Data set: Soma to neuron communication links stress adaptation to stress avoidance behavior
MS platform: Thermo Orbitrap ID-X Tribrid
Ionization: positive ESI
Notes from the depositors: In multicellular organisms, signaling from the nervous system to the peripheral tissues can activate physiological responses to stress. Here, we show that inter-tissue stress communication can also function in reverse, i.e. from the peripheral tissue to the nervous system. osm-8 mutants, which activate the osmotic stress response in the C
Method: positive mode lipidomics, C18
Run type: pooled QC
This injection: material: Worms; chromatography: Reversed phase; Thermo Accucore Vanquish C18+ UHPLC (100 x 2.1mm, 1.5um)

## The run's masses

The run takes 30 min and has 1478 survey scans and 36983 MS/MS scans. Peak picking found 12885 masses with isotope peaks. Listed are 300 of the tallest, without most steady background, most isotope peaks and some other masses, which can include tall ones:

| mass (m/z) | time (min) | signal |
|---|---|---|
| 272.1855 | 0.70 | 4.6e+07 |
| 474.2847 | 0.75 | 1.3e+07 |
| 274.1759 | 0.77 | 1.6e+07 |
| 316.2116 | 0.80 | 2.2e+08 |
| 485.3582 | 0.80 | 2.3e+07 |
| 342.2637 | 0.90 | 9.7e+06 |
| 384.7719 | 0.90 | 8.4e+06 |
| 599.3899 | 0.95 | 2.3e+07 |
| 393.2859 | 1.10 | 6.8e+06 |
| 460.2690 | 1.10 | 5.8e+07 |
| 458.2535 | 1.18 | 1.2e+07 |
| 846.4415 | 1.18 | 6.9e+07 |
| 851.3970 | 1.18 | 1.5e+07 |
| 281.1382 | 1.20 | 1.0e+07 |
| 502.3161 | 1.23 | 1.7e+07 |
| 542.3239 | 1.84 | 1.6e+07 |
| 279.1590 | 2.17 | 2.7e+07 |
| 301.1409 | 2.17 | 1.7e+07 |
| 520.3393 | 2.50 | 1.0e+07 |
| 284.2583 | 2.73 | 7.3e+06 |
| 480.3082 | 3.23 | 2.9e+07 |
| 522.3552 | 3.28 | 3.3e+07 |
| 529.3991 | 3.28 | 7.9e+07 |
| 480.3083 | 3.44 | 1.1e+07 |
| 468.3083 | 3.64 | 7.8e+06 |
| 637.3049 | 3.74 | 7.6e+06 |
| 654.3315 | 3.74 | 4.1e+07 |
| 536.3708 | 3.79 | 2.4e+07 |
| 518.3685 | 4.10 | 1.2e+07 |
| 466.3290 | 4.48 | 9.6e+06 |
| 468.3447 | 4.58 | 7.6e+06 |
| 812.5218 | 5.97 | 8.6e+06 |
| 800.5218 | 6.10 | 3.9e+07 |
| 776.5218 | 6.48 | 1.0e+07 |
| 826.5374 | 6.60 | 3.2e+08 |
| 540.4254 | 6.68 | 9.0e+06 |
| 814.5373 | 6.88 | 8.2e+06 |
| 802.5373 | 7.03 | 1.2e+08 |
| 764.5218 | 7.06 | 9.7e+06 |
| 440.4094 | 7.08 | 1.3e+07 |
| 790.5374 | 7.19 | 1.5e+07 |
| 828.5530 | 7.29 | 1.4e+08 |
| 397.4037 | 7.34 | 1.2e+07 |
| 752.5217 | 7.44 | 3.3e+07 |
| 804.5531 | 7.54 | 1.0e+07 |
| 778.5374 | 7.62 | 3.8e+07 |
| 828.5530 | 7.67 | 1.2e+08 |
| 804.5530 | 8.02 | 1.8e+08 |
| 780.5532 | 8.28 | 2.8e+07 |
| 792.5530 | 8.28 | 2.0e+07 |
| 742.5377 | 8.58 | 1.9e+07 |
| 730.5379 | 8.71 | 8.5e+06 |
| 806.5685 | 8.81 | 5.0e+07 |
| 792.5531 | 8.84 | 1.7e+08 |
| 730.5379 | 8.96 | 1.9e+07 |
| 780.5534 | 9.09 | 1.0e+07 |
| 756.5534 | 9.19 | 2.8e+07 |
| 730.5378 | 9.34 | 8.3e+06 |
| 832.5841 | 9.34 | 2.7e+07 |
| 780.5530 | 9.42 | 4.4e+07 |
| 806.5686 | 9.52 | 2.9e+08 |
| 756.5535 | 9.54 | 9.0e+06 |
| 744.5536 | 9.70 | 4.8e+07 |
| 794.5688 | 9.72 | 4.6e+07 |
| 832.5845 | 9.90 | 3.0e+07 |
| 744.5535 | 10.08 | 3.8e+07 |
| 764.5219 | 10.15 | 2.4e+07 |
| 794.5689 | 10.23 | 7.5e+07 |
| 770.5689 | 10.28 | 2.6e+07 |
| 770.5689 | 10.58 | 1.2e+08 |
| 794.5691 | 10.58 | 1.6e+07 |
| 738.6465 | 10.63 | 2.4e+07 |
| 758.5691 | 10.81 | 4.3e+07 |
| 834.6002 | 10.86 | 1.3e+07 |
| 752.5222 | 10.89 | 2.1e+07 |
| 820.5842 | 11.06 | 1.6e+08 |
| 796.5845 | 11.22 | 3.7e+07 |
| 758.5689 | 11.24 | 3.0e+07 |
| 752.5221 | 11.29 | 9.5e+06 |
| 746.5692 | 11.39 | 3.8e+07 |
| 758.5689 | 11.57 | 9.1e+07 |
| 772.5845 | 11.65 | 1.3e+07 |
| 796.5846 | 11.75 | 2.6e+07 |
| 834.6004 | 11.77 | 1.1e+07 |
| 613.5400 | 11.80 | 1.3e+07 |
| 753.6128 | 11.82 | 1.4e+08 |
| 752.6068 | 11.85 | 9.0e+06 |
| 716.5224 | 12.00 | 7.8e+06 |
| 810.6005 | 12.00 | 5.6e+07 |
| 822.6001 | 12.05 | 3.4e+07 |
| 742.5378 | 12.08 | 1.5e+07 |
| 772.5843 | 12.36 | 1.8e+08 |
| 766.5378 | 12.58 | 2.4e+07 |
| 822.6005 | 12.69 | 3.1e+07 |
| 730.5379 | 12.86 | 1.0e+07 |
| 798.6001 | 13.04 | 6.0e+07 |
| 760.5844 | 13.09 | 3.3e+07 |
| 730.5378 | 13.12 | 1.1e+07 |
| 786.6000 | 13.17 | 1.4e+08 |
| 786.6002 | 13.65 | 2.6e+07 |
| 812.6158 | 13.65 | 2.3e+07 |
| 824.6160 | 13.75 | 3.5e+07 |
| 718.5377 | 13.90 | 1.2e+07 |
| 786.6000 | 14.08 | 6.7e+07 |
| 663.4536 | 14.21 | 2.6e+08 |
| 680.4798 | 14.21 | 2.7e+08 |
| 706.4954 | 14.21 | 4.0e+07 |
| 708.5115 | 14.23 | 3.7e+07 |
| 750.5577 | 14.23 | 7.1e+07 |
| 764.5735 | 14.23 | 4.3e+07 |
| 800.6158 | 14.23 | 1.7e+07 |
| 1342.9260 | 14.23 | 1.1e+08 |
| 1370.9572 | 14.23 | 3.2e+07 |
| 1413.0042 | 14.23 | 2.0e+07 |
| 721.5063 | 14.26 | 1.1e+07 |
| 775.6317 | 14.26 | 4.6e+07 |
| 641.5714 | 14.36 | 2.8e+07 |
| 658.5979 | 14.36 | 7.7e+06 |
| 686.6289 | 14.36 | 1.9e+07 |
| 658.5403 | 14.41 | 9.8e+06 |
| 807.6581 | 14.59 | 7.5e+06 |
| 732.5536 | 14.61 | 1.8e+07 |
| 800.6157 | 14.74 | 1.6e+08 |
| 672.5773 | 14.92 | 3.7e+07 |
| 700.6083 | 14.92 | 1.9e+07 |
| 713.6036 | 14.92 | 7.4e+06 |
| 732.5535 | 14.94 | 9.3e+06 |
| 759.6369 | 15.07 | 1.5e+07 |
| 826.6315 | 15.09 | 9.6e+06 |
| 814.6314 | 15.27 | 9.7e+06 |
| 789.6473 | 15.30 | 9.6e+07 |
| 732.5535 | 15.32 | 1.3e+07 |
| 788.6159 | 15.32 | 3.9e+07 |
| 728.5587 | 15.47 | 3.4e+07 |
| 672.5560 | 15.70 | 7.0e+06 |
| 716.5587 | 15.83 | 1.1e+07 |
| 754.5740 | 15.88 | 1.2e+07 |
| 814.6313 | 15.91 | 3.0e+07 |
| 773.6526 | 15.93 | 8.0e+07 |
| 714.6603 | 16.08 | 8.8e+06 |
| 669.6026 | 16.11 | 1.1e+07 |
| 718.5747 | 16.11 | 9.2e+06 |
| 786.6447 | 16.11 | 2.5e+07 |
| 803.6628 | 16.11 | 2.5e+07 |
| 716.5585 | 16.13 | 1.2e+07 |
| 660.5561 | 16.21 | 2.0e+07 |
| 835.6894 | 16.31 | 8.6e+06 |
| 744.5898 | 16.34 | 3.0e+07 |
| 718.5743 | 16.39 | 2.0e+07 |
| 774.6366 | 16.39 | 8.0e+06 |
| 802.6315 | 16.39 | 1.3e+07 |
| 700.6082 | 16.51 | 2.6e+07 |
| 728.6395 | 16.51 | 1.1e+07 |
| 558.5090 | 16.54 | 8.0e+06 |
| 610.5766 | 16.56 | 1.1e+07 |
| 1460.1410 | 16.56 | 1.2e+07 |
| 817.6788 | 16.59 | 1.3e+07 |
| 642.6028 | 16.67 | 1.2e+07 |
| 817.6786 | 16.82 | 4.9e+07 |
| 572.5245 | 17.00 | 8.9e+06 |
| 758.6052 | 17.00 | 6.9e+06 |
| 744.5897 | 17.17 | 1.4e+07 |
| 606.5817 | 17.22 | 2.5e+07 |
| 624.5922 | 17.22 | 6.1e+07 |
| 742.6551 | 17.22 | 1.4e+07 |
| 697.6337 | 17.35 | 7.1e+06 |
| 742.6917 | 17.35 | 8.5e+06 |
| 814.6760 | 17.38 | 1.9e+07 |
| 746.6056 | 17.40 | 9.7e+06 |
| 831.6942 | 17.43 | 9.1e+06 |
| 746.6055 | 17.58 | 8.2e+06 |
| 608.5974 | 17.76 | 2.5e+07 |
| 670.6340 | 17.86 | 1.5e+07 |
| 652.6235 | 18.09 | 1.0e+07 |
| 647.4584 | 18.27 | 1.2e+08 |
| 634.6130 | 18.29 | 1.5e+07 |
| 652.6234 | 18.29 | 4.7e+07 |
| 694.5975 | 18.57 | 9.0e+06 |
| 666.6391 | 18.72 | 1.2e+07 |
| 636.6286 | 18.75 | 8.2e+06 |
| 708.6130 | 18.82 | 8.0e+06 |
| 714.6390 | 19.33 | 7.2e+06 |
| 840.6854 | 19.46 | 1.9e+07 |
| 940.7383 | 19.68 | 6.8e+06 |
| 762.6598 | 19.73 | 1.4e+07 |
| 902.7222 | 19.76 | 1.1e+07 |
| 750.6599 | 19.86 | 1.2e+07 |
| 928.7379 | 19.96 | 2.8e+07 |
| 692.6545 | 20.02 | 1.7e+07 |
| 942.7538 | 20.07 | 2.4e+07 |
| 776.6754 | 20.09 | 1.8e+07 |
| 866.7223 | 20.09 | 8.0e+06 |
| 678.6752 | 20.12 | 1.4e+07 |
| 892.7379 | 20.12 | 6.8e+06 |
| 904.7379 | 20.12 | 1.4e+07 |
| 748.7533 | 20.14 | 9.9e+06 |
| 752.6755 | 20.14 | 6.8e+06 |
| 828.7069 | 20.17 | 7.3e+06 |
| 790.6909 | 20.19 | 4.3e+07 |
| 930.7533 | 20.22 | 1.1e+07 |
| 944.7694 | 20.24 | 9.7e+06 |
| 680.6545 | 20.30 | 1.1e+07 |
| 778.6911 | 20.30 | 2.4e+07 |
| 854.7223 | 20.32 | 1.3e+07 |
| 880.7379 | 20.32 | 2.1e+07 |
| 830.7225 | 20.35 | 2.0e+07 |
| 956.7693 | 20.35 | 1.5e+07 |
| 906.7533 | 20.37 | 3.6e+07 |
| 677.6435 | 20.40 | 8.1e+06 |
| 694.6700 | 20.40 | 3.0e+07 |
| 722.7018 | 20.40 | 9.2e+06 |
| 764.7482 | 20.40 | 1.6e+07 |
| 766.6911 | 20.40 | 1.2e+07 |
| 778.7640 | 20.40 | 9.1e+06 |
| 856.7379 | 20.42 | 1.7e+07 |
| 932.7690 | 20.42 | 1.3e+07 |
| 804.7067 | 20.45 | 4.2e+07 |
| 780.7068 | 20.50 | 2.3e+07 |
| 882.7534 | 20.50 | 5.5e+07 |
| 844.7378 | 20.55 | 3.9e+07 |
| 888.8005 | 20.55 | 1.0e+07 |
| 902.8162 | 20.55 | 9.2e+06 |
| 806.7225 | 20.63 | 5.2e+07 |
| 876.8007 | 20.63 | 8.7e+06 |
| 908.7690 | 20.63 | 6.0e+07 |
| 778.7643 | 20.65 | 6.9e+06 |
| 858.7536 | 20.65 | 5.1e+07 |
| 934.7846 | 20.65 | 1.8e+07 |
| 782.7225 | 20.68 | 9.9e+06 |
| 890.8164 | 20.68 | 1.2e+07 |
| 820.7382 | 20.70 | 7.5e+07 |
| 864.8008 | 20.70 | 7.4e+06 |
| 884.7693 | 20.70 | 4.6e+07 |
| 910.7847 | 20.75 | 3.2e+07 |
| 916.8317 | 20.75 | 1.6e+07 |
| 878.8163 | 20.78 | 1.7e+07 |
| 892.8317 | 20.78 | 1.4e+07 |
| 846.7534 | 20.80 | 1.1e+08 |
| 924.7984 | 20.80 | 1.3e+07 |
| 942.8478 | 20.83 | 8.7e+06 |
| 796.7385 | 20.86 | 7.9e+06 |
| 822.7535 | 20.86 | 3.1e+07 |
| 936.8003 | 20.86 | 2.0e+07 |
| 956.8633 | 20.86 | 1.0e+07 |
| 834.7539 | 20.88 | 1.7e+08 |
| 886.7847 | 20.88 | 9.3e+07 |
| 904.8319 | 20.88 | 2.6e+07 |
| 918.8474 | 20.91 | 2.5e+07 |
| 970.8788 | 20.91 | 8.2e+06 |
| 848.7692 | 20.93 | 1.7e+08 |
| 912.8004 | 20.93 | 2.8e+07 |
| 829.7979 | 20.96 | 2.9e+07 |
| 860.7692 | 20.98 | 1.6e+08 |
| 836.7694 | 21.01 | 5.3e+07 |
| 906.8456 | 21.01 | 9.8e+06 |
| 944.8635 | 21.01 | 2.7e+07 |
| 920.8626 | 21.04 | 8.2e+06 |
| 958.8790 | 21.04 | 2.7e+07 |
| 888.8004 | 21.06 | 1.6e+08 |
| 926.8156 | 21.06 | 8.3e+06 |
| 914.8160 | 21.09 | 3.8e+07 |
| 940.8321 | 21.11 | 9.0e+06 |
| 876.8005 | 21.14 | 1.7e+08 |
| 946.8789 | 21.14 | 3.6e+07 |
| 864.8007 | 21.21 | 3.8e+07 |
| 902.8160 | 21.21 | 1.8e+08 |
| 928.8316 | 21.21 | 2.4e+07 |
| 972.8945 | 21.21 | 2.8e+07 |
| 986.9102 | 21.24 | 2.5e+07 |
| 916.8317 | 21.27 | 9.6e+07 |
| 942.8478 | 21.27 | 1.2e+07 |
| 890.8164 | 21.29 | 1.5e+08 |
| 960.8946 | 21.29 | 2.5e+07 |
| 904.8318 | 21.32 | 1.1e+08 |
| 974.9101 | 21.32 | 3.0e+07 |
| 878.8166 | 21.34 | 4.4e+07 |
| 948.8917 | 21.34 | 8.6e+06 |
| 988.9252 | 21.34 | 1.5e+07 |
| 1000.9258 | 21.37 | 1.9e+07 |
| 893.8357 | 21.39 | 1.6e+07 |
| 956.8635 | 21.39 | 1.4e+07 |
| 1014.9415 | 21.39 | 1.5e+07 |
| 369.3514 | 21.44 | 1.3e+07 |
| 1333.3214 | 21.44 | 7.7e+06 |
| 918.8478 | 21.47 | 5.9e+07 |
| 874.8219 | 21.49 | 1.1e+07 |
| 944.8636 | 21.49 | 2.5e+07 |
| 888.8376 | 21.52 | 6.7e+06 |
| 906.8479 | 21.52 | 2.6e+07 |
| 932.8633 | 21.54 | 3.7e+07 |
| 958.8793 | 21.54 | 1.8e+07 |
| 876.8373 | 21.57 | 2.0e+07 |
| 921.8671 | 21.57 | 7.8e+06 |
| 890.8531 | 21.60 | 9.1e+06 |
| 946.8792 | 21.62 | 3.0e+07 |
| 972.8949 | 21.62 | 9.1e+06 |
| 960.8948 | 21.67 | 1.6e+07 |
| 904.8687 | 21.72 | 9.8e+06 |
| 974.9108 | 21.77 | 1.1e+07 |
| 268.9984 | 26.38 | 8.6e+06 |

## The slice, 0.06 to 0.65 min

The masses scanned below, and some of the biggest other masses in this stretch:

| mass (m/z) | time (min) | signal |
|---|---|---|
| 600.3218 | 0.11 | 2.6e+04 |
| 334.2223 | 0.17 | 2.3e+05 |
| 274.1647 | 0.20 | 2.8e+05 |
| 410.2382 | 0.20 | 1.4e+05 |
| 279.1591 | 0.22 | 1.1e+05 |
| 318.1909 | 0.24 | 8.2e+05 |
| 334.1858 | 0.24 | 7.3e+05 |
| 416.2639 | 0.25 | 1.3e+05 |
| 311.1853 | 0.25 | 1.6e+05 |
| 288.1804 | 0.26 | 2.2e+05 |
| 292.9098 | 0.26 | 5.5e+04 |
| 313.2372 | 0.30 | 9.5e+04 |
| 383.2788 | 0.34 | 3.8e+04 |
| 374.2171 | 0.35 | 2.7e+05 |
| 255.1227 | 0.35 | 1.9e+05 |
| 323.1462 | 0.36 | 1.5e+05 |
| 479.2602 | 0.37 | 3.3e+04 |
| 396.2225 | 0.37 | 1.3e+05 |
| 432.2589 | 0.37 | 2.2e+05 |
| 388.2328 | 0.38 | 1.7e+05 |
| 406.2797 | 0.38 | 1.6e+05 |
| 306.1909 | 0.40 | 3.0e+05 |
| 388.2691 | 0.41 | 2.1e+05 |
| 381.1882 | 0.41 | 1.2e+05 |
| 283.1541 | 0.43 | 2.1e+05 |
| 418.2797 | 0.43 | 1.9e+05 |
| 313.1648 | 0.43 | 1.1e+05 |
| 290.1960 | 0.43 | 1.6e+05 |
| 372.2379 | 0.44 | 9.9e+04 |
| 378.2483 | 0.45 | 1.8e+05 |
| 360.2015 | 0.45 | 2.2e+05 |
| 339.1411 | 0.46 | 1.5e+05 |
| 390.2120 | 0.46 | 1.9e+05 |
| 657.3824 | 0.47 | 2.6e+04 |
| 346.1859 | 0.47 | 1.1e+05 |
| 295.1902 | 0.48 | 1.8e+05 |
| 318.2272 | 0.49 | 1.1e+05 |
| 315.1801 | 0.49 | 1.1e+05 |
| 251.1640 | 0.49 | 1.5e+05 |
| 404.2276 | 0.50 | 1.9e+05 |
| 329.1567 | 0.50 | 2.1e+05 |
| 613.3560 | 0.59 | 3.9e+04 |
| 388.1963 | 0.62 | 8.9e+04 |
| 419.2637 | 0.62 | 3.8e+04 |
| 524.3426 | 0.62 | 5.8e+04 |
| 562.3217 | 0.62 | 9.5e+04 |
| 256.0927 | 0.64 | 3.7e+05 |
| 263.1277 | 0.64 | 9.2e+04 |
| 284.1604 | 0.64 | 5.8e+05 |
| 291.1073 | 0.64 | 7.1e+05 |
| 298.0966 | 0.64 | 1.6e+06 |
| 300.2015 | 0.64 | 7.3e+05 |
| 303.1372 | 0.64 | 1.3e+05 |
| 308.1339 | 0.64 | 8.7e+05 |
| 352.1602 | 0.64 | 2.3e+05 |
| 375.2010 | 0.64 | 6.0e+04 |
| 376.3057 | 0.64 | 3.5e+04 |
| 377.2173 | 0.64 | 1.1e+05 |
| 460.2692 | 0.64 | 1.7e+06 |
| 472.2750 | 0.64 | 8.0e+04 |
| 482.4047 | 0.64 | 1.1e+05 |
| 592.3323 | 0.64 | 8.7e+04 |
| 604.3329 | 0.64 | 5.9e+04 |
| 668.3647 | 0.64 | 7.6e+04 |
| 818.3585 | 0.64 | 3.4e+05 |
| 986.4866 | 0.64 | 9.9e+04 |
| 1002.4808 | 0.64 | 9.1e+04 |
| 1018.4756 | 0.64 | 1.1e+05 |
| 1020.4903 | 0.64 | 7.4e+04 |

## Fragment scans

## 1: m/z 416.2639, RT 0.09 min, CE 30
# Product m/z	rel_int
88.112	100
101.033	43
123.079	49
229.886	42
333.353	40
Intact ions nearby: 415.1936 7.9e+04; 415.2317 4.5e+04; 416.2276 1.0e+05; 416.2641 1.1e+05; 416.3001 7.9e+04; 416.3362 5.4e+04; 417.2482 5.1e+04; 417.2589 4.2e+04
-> Tentative composition C21H38NO7+. This scan alone may not settle the call. (p = 0.81) The spectrum may be mixed.
Peaks:
  123.079 C8H11O+
  88.112 C5H14N+

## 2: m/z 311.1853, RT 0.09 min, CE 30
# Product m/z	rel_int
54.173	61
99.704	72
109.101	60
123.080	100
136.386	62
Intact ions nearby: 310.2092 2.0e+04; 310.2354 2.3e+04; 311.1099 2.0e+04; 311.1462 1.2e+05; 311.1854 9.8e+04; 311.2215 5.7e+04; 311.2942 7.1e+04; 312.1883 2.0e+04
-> Tentative composition C17H27O5+. This scan alone may not settle the call. The spectrum may be mixed.

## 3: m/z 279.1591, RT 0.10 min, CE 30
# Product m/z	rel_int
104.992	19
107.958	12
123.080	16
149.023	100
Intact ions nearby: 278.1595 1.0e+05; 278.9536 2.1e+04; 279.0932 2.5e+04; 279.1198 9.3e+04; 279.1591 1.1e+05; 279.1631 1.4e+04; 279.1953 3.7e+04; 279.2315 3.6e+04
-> Tentative composition C16H23O4+. (p = 0.68) The spectrum may be mixed.
Peaks:
  149.023 C8H5O3+
  123.080 C8H11O+
Candidates for C16H22O4 [M+H]+, with the chance of each:
  Dibutyl phthalate, CCCCOC(=O)c1ccccc1C(=O)OCCCC 0.26
  Diisobutyl phthalate, CC(C)COC(=O)c1ccccc1C(=O)OCC(C)C 0.03
  other 0.71

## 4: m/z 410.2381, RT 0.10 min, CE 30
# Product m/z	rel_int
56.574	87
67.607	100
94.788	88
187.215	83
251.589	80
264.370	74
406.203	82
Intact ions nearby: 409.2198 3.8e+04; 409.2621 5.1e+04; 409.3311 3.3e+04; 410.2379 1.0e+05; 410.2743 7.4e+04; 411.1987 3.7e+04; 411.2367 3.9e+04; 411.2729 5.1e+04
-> Tentative composition C18H36NO9+. Another ion of the same compound would help confirm this. Much of the strong signal is not assigned to this ion. The spectrum may be mixed.

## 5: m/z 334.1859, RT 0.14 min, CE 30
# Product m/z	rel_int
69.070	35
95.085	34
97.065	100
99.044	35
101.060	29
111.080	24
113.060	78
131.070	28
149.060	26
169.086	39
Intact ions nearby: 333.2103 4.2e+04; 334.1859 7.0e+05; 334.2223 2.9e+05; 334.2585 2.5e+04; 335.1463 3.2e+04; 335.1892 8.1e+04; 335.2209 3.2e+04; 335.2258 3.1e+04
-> The ion is C15H28NO7+. (p = 0.97).
Peaks:
  169.086 C9H13O3+
  149.060 C9H9O2+
  131.070 C6H11O3+
  113.060 C6H9O2+
  111.080 C7H11O+
  101.060 C5H9O2+
  99.044 C5H7O2+
  97.065 C6H9O+
  95.085 C7H11+
  69.070 C5H9+

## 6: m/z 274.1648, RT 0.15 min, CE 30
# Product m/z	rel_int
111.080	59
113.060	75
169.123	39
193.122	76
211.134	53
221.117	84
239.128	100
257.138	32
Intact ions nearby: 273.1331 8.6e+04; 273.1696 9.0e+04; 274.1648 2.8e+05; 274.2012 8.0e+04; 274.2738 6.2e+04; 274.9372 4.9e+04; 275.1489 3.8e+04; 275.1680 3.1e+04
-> The ion is C13H24NO5+. (p = 1.00).
Peaks:
  257.138 C13H21O5+ (NH3 lost)
  239.128 C13H19O4+ (H2O + NH3 lost)
  221.117 C13H17O3+ (2 H2O + NH3 lost)
  193.122 C12H17O2+
  169.123 C10H17O2+
  113.060 C6H9O2+
  111.080 C7H11O+

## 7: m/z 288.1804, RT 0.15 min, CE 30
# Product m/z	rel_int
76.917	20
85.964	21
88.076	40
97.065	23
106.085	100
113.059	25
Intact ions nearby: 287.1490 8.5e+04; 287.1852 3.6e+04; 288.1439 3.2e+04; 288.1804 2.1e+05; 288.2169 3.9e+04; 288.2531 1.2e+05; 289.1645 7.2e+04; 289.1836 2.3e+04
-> The ion is C14H26NO5+. (p = 0.97).
Peaks:
  113.059 C6H9O2+
  106.085 C4H12NO2+
  97.065 C6H9O+
  88.076 C4H10NO+

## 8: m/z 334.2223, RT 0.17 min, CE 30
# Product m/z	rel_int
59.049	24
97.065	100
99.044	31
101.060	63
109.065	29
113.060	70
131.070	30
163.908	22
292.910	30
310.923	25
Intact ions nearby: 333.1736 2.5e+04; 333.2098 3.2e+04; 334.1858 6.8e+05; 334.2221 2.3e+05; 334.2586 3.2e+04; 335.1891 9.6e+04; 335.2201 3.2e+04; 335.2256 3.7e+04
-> The ion is C16H32NO6+. (p = 0.95).
Peaks:
  131.070 C6H11O3+
  113.060 C6H9O2+
  109.065 C7H9O+
  101.060 C5H9O2+
  99.044 C5H7O2+
  97.065 C6H9O+
  59.049 C3H7O+

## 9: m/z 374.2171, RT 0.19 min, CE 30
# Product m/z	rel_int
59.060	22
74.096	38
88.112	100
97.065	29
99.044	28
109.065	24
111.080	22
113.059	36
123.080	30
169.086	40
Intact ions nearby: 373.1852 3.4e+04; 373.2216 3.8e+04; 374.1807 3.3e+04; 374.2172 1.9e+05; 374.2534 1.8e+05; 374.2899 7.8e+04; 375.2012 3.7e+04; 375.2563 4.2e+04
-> The ion is C18H32NO7+. (p = 0.93).
Peaks:
  169.086 C9H13O3+
  123.080 C8H11O+
  113.059 C6H9O2+
  111.080 C7H11O+
  109.065 C7H9O+
  99.044 C5H7O2+
  97.065 C6H9O+

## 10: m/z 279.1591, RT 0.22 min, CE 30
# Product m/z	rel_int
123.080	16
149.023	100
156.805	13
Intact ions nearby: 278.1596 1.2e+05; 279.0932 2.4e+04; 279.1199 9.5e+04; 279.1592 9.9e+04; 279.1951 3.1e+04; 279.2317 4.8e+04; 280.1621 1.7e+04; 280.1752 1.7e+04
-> The ion is C16H23O4+. (p = 1.00). Class: Benzene and substituted derivatives.
Peaks:
  149.023 C8H5O3+
  123.080 C8H11O+
Candidates for C16H22O4 [M+H]+, with the chance of each:
  Dibutyl phthalate, CCCCOC(=O)c1ccccc1C(=O)OCCCC 0.26
  Diisobutyl phthalate, CC(C)COC(=O)c1ccccc1C(=O)OCC(C)C 0.04
  Octyl hydrogen phthalate, CCCCCCCCOC(=O)c1ccccc1C(=O)O 0.03
  other 0.67

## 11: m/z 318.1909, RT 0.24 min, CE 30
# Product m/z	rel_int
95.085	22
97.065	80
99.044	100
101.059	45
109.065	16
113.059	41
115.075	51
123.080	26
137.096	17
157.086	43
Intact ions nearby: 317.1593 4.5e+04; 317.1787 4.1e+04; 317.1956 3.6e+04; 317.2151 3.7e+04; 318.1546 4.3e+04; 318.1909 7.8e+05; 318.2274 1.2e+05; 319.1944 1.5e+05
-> The ion is C15H28NO6+. (p = 0.94).
Peaks:
  157.086 C8H13O3+
  137.096 C9H13O+
  123.080 C8H11O+
  115.075 C6H11O2+
  113.059 C6H9O2+
  109.065 C7H9O+
  101.059 C5H9O2+
  99.044 C5H7O2+
  97.065 C6H9O+
  95.085 C7H11+

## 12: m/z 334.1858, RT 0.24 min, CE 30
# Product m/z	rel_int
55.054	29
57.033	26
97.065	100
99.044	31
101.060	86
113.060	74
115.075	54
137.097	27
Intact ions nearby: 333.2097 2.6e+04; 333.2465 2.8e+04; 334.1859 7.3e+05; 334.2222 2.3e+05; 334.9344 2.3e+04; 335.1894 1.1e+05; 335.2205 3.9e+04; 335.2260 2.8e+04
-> The ion is C15H28NO7+. (p = 0.97).
Peaks:
  115.075 C6H11O2+
  113.060 C6H9O2+
  101.060 C5H9O2+
  99.044 C5H7O2+
  97.065 C6H9O+
  57.033 C3H5O+
  55.054 C4H7+

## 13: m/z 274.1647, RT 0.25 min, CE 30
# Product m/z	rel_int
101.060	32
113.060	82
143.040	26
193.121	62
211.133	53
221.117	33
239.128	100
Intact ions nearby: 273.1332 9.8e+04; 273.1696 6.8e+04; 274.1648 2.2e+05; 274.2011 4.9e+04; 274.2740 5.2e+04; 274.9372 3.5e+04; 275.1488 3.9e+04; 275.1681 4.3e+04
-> Ion C13H24NO5+, likely [M+NH4]+ of C13H20O5; structure open. (p = 0.98).
Peaks:
  239.128 C13H19O4+ (H2O + NH3 lost)
  221.117 C13H17O3+ (2 H2O + NH3 lost)
  211.133 C12H19O3+ (CH5NO2 lost)
  193.121 C12H17O2+
  113.060 C6H9O2+
  101.060 C5H9O2+

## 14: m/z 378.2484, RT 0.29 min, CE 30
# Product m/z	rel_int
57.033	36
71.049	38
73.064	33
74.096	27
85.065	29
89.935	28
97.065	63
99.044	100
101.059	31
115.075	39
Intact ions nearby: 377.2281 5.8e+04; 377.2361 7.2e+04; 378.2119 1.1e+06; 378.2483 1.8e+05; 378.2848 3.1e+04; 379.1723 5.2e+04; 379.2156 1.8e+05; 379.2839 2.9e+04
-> The ion is C18H36NO7+. (p = 0.90).
Peaks:
  115.075 C6H11O2+
  101.059 C5H9O2+
  99.044 C5H7O2+
  97.065 C6H9O+
  85.065 C5H9O+
  73.064 C4H9O+
  71.049 C4H7O+
  57.033 C3H5O+

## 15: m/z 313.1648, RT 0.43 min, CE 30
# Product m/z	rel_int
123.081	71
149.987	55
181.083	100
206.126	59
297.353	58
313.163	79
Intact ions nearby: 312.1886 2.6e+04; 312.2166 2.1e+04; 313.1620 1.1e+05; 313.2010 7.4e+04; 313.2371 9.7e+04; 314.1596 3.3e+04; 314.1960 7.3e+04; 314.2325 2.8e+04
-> Tentative composition C16H25O6+. This scan alone may not settle the call. Much of the strong signal is not assigned to this ion. The spectrum may be mixed.

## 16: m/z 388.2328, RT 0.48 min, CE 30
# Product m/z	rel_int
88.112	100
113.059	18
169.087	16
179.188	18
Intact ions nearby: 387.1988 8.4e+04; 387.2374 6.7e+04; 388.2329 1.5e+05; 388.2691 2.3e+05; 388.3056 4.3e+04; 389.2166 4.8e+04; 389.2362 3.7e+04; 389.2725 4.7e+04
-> Tentative composition C19H34NO7+. This scan alone may not settle the call. (p = 0.80) The spectrum may be mixed.
Peaks:
  113.059 C6H9O2+
  88.112 C5H14N+

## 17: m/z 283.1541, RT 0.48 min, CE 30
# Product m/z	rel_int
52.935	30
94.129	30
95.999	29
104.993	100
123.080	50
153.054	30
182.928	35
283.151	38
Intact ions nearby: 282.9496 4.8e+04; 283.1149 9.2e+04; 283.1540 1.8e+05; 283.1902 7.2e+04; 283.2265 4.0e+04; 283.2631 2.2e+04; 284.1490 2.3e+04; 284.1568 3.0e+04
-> Tentative composition C15H23O5+. Another ion of the same compound would help confirm this. Much of the strong signal is not assigned to this ion. The spectrum may be mixed.

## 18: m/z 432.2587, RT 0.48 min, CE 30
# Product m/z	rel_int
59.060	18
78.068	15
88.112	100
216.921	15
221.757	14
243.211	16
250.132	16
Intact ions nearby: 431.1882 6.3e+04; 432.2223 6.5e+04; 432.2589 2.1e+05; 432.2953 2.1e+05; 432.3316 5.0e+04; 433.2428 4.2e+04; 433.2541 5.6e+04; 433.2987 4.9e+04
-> Low-mass fragments fit 88.112 C5H14N+, 59.060 C2H7N2+. The spectrum may be mixed.

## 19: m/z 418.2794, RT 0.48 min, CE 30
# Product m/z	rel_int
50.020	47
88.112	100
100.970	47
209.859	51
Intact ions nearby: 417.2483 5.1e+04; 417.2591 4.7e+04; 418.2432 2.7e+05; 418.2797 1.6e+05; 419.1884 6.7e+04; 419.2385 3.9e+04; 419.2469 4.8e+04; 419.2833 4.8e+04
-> Tentative composition C21H40NO7+. This scan alone may not settle the call. The spectrum may be mixed.

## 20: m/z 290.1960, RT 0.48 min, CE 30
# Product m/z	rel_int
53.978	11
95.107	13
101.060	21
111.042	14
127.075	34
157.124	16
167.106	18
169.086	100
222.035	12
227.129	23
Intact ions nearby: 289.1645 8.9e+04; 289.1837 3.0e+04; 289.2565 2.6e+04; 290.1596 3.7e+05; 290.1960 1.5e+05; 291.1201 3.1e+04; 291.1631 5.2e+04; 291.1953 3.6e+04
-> Tentative composition C14H28NO5+. The call may need more than this one scan. Much of the strong signal is not assigned to this ion. The spectrum may be mixed.

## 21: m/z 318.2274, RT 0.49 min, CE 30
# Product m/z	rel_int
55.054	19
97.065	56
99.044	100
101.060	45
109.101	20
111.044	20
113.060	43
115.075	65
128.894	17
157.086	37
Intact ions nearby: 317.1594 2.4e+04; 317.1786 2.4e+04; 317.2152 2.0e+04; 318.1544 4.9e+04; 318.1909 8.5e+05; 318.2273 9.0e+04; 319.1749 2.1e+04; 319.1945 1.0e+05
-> Tentative composition C16H32NO5+. (p = 0.83) The spectrum may be mixed.
Peaks:
  157.086 C8H13O3+
  115.075 C6H11O2+
  113.060 C6H9O2+
  111.044 C6H7O2+
  109.101 C8H13+
  101.060 C5H9O2+
  99.044 C5H7O2+
  97.065 C6H9O+
  55.054 C4H7+

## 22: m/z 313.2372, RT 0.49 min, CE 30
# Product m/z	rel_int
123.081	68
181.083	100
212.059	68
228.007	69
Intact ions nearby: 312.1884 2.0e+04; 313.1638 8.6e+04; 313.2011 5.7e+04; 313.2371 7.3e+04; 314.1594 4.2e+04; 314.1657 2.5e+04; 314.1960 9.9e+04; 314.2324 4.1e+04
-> Tentative composition C18H33O4+. Much of the strong signal is not assigned to this ion. The spectrum may be mixed.

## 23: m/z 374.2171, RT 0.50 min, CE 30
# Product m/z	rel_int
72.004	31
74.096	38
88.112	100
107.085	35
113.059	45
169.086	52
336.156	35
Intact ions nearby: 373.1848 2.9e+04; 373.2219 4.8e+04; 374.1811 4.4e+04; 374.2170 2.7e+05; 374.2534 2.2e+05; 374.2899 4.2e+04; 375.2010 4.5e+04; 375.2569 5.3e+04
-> Tentative composition C18H32NO7+. This scan alone may not settle the call. (p = 0.83) The spectrum may be mixed.
Peaks:
  169.086 C9H13O3+
  113.059 C6H9O2+
  107.085 C8H11+
  88.112 C5H14N+
  74.096 C4H12N+

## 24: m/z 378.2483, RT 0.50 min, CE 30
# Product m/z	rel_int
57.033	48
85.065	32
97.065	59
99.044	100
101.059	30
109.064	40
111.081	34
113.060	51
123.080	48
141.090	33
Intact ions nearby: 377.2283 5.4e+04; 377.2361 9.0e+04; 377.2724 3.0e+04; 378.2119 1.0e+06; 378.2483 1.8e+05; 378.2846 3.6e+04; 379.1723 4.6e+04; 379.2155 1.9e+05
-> Ion C18H36NO7+, likely [M+NH4]+ of C18H32O7; structure open. (p = 0.87) The spectrum may be mixed.
Peaks:
  141.090 C8H13O2+
  123.080 C8H11O+
  113.060 C6H9O2+
  111.081 C7H11O+
  109.064 C7H9O+
  101.059 C5H9O2+
  99.044 C5H7O2+
  97.065 C6H9O+
  85.065 C5H9O+
  57.033 C3H5O+

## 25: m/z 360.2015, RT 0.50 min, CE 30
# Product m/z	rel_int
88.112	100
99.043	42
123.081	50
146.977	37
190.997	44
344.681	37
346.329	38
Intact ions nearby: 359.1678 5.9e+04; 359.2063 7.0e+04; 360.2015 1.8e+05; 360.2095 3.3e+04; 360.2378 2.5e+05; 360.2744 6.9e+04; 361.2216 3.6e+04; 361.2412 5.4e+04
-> Tentative composition C17H30NO7+. This scan alone may not settle the call. (p = 0.82) The spectrum may be mixed.
Peaks:
  123.081 C8H11O+
  99.043 C5H7O2+
  88.112 C5H14N+

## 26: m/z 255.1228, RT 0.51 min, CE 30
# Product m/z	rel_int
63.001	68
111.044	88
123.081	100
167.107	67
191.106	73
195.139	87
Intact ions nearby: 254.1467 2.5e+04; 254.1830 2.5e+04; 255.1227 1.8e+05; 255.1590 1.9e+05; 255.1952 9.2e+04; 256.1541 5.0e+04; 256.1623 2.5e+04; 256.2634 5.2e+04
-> Tentative composition C13H19O5+. (p = 0.69) The spectrum may be mixed.
Peaks:
  191.106 C12H15O2+ (CH2O2 + H2O lost)
  167.107 C10H15O2+ (C3H4O3 lost)
  123.081 C8H11O+
  111.044 C6H7O2+

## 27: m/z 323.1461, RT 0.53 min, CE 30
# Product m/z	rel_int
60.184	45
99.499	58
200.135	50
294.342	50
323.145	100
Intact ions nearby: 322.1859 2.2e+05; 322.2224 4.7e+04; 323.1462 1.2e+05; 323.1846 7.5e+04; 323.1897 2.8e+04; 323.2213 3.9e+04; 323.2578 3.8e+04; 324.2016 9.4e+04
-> The ion is C15H24NaO6+. Another ion of the same compound would help confirm this. Much of the strong signal is not assigned to this ion. The spectrum may be mixed.

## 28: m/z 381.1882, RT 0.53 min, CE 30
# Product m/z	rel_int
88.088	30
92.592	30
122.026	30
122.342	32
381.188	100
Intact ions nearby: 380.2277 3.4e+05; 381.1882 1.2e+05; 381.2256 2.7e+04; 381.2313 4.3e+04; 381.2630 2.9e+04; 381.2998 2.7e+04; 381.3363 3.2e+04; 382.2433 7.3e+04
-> Tentative composition C18H30NaO7+. Another ion of the same compound would help confirm this. The spectrum may be mixed.

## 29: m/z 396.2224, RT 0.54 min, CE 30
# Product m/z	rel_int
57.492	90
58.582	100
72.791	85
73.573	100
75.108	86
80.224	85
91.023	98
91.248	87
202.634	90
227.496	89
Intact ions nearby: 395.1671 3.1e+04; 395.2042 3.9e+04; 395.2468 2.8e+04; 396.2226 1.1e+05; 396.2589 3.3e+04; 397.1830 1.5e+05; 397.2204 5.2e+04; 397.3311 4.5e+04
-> Tentative composition C17H34NO9+. Another ion of the same compound would help confirm this. Much of the strong signal is not assigned to this ion.

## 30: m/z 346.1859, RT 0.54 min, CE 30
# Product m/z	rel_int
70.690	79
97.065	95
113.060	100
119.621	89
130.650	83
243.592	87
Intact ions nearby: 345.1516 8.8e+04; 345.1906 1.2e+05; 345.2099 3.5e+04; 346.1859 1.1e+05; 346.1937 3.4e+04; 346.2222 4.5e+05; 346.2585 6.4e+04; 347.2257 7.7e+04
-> Tentative composition C16H28NO7+. Much of the strong signal is not assigned to this ion. The spectrum may be mixed.

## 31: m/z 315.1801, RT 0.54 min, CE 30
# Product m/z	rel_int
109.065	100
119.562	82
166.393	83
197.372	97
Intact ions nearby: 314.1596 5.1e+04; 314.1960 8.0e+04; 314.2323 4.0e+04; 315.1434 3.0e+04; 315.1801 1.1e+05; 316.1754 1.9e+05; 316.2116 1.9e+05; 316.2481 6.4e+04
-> Tentative composition C16H27O6+. Another ion of the same compound would help confirm this. Much of the strong signal is not assigned to this ion.

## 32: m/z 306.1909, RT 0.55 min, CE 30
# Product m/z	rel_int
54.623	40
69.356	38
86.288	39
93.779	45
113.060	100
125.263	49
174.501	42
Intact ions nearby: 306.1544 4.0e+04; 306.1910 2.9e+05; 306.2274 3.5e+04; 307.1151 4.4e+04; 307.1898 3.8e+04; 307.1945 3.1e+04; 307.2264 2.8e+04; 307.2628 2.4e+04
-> The ion is C14H28NO6+. This scan alone may not settle the call. Much of the strong signal is not assigned to this ion.

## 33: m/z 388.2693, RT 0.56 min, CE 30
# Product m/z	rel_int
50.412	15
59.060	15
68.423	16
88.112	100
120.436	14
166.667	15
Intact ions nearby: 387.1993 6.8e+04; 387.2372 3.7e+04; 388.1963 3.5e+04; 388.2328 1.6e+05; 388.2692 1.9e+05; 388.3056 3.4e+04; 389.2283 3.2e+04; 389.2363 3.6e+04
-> Tentative composition C20H38NO6+. This scan alone may not settle the call. (p = 0.88) The spectrum may be mixed.
Peaks:
  88.112 C5H14N+

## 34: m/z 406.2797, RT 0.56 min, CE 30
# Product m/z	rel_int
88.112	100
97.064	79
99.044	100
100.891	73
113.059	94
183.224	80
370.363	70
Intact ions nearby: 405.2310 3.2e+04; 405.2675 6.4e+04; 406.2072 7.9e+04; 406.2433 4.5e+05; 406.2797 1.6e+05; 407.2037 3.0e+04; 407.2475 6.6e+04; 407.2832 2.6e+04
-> Tentative composition C20H40NO7+. (p = 0.75) The spectrum may be mixed.
Peaks:
  113.059 C6H9O2+
  99.044 C5H7O2+
  97.064 C6H9O+
  88.112 C5H14N+

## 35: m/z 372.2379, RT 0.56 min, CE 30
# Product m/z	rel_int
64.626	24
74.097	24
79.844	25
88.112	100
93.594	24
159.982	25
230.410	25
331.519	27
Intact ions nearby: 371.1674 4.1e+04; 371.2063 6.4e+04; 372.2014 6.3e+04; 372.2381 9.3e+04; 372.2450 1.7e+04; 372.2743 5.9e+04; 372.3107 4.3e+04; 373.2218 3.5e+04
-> Tentative composition C19H34NO6+. Another ion of the same compound would help confirm this. Much of the strong signal is not assigned to this ion. The spectrum may be mixed.

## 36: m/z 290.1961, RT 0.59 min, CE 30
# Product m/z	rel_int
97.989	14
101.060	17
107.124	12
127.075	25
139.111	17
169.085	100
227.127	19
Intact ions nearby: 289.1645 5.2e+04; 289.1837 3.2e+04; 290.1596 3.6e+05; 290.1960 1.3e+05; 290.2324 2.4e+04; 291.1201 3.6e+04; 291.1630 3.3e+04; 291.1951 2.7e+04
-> Tentative composition C14H28NO5+. This scan alone may not settle the call. Much of the strong signal is not assigned to this ion. The spectrum may be mixed.

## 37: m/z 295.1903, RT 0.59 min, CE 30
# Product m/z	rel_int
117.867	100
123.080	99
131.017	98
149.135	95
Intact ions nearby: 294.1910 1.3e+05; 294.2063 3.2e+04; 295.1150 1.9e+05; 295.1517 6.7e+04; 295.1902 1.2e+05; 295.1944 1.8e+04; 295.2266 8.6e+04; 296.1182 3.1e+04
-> Tentative composition C17H27O4+. This scan alone may not settle the call. The spectrum may be mixed.

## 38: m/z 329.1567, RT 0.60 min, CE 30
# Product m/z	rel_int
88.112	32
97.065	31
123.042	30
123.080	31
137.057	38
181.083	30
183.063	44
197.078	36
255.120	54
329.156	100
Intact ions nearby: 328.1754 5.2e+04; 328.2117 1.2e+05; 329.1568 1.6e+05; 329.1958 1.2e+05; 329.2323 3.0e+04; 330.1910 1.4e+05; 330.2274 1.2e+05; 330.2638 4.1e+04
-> Low-mass fragments fit 123.080 C8H11O+, 97.065 C6H9O+, 88.112 C5H14N+. The spectrum may be mixed.

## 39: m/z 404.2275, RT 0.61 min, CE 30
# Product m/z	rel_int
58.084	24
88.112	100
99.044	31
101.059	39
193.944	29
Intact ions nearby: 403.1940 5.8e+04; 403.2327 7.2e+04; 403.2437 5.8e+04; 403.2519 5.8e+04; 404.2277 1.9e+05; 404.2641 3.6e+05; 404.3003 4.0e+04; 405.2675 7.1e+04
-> Low-mass fragments fit 101.059 C5H9O2+, 99.044 C5H7O2+, 88.112 C5H14N+. The spectrum may be mixed.

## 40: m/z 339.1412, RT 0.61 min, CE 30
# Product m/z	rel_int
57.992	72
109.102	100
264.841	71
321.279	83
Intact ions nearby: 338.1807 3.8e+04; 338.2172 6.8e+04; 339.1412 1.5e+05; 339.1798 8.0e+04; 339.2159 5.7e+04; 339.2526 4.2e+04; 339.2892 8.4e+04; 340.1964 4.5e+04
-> The ion is C15H24NaO7+. Another ion of the same compound would help confirm this. Much of the strong signal is not assigned to this ion. The spectrum may be mixed.

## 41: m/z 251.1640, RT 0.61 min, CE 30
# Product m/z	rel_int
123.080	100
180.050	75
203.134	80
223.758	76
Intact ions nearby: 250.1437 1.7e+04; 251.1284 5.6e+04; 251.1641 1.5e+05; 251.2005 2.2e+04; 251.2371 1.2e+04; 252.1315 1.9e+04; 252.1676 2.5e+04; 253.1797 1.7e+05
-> Tentative composition C15H23O3+. Much of the strong signal is not assigned to this ion.

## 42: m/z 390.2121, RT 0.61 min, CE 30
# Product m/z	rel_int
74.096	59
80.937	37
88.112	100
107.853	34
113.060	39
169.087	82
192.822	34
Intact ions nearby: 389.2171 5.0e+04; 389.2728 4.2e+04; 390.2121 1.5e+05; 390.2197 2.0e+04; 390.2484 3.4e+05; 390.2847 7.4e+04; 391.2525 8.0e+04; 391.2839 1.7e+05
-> Tentative composition C18H32NO8+. This scan alone may not settle the call. (p = 0.80) The spectrum may be mixed.
Peaks:
  113.060 C6H9O2+

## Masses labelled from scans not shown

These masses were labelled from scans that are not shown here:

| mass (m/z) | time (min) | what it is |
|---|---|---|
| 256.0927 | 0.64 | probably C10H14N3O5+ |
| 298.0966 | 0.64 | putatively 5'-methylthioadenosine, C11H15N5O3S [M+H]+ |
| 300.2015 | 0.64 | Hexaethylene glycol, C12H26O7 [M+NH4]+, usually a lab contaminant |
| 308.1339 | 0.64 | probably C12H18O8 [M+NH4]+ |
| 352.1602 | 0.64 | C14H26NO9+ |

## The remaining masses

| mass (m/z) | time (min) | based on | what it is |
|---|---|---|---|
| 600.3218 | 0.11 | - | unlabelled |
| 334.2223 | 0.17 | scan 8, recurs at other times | C16H32NO6+ (perhaps background, or a peak's tail) |
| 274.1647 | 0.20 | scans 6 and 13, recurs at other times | probably C13H20O5 [M+NH4]+ (perhaps background, or a peak's tail) |
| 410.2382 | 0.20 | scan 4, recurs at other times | tentatively C18H36NO9+ (the spectrum may be mixed) (perhaps background, or a peak's tail) |
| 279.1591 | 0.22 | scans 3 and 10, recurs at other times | tentatively C16H23O4+ (the spectrum may be mixed) (perhaps background, or a peak's tail) |
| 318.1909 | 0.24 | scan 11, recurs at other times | C15H28NO6+ (perhaps background, or a peak's tail) |
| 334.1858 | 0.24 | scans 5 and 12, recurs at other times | C15H28NO7+ (perhaps background, or a peak's tail) |
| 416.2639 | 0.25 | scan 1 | tentatively C21H38NO7+ (the spectrum may be mixed) |
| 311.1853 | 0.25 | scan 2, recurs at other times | tentatively C17H27O5+ (the spectrum may be mixed) (perhaps background, or a peak's tail) |
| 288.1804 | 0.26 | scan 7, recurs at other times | C14H26NO5+ (perhaps background, or a peak's tail) |
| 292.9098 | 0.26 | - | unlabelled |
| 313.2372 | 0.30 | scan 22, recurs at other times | tentatively C18H33O4+ (the spectrum may be mixed) (perhaps background, or a peak's tail) |
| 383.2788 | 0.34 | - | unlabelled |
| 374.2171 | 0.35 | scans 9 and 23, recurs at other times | C18H32NO7+ (perhaps background, or a peak's tail) |
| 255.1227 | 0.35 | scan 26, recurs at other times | tentatively C13H19O5+ (the spectrum may be mixed) (perhaps background, or a peak's tail) |
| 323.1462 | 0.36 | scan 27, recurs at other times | probably C15H24NaO6+ (the spectrum may be mixed) (perhaps background, or a peak's tail) |
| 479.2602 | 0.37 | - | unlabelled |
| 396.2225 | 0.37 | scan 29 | tentatively C17H34NO9+ (the spectrum may be mixed) |
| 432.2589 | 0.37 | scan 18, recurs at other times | unlabelled (perhaps background, or a peak's tail) |
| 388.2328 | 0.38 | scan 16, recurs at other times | tentatively C19H34NO7+ (the spectrum may be mixed) (perhaps background, or a peak's tail) |
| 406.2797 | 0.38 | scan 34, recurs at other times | tentatively C20H40NO7+ (the spectrum may be mixed) (perhaps background, or a peak's tail) |
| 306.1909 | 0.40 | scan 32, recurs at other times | probably C14H28NO6+ (the spectrum may be mixed) (perhaps background, or a peak's tail) |
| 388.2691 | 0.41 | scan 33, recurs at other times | tentatively C20H38NO6+ (the spectrum may be mixed) (perhaps background, or a peak's tail) |
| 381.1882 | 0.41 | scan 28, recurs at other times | tentatively C18H30NaO7+ (the spectrum may be mixed) (perhaps background, or a peak's tail) |
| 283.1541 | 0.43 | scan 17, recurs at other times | tentatively C15H23O5+ (the spectrum may be mixed) (perhaps background, or a peak's tail) |
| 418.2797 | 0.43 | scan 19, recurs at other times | tentatively C21H40NO7+ (the spectrum may be mixed) (perhaps background, or a peak's tail) |
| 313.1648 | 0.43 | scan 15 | tentatively C16H25O6+ (the spectrum may be mixed) |
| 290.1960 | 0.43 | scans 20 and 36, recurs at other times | tentatively C14H28NO5+ (the spectrum may be mixed) (perhaps background, or a peak's tail) |
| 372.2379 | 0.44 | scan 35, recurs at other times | tentatively C19H34NO6+ (the spectrum may be mixed) (perhaps background, or a peak's tail) |
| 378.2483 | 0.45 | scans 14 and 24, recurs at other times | probably C18H32O7 [M+NH4]+ (the spectrum may be mixed) (perhaps background, or a peak's tail) |
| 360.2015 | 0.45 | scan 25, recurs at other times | tentatively C17H30NO7+ (the spectrum may be mixed) (perhaps background, or a peak's tail) |
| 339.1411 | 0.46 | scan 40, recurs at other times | probably C15H24NaO7+ (the spectrum may be mixed) (perhaps background, or a peak's tail) |
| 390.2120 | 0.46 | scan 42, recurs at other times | tentatively C18H32NO8+ (the spectrum may be mixed) (perhaps background, or a peak's tail) |
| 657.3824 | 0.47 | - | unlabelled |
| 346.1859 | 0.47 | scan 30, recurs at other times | tentatively C16H28NO7+ (the spectrum may be mixed) (perhaps background, or a peak's tail) |
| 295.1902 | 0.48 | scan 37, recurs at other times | tentatively C17H27O4+ (the spectrum may be mixed) (perhaps background, or a peak's tail) |
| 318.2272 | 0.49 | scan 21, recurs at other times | tentatively C16H32NO5+ (the spectrum may be mixed) (perhaps background, or a peak's tail) |
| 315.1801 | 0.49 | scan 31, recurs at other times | tentatively C16H27O6+ (the spectrum may be mixed) (perhaps background, or a peak's tail) |
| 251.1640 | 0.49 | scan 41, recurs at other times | tentatively C15H23O3+ (the spectrum may be mixed) (perhaps background, or a peak's tail) |
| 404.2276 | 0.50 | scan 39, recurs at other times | unlabelled (perhaps background, or a peak's tail) |
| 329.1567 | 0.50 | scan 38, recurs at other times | unlabelled (perhaps background, or a peak's tail) |
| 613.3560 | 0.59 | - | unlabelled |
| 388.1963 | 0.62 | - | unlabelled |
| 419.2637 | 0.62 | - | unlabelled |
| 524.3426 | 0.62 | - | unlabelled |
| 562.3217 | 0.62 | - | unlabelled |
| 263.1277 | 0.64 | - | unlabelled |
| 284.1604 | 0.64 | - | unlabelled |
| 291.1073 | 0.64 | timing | probably [M+H]+ of the molecule that gives 308.1339 (C12H18O8) |
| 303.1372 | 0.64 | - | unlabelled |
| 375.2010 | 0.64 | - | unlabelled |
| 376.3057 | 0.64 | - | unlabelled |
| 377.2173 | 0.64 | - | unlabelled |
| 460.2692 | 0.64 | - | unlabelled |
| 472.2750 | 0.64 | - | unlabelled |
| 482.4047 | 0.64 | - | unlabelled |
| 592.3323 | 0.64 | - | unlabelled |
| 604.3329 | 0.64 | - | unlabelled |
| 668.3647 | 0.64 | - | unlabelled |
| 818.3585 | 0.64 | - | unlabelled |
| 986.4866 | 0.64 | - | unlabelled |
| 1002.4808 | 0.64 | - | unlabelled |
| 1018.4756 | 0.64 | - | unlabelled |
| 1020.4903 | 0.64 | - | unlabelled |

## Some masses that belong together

- At 0.64 min, 2 masses probably come from one molecule, C12H18O8: 308.1339 [M+NH4]+ and 291.1073 [M+H]+.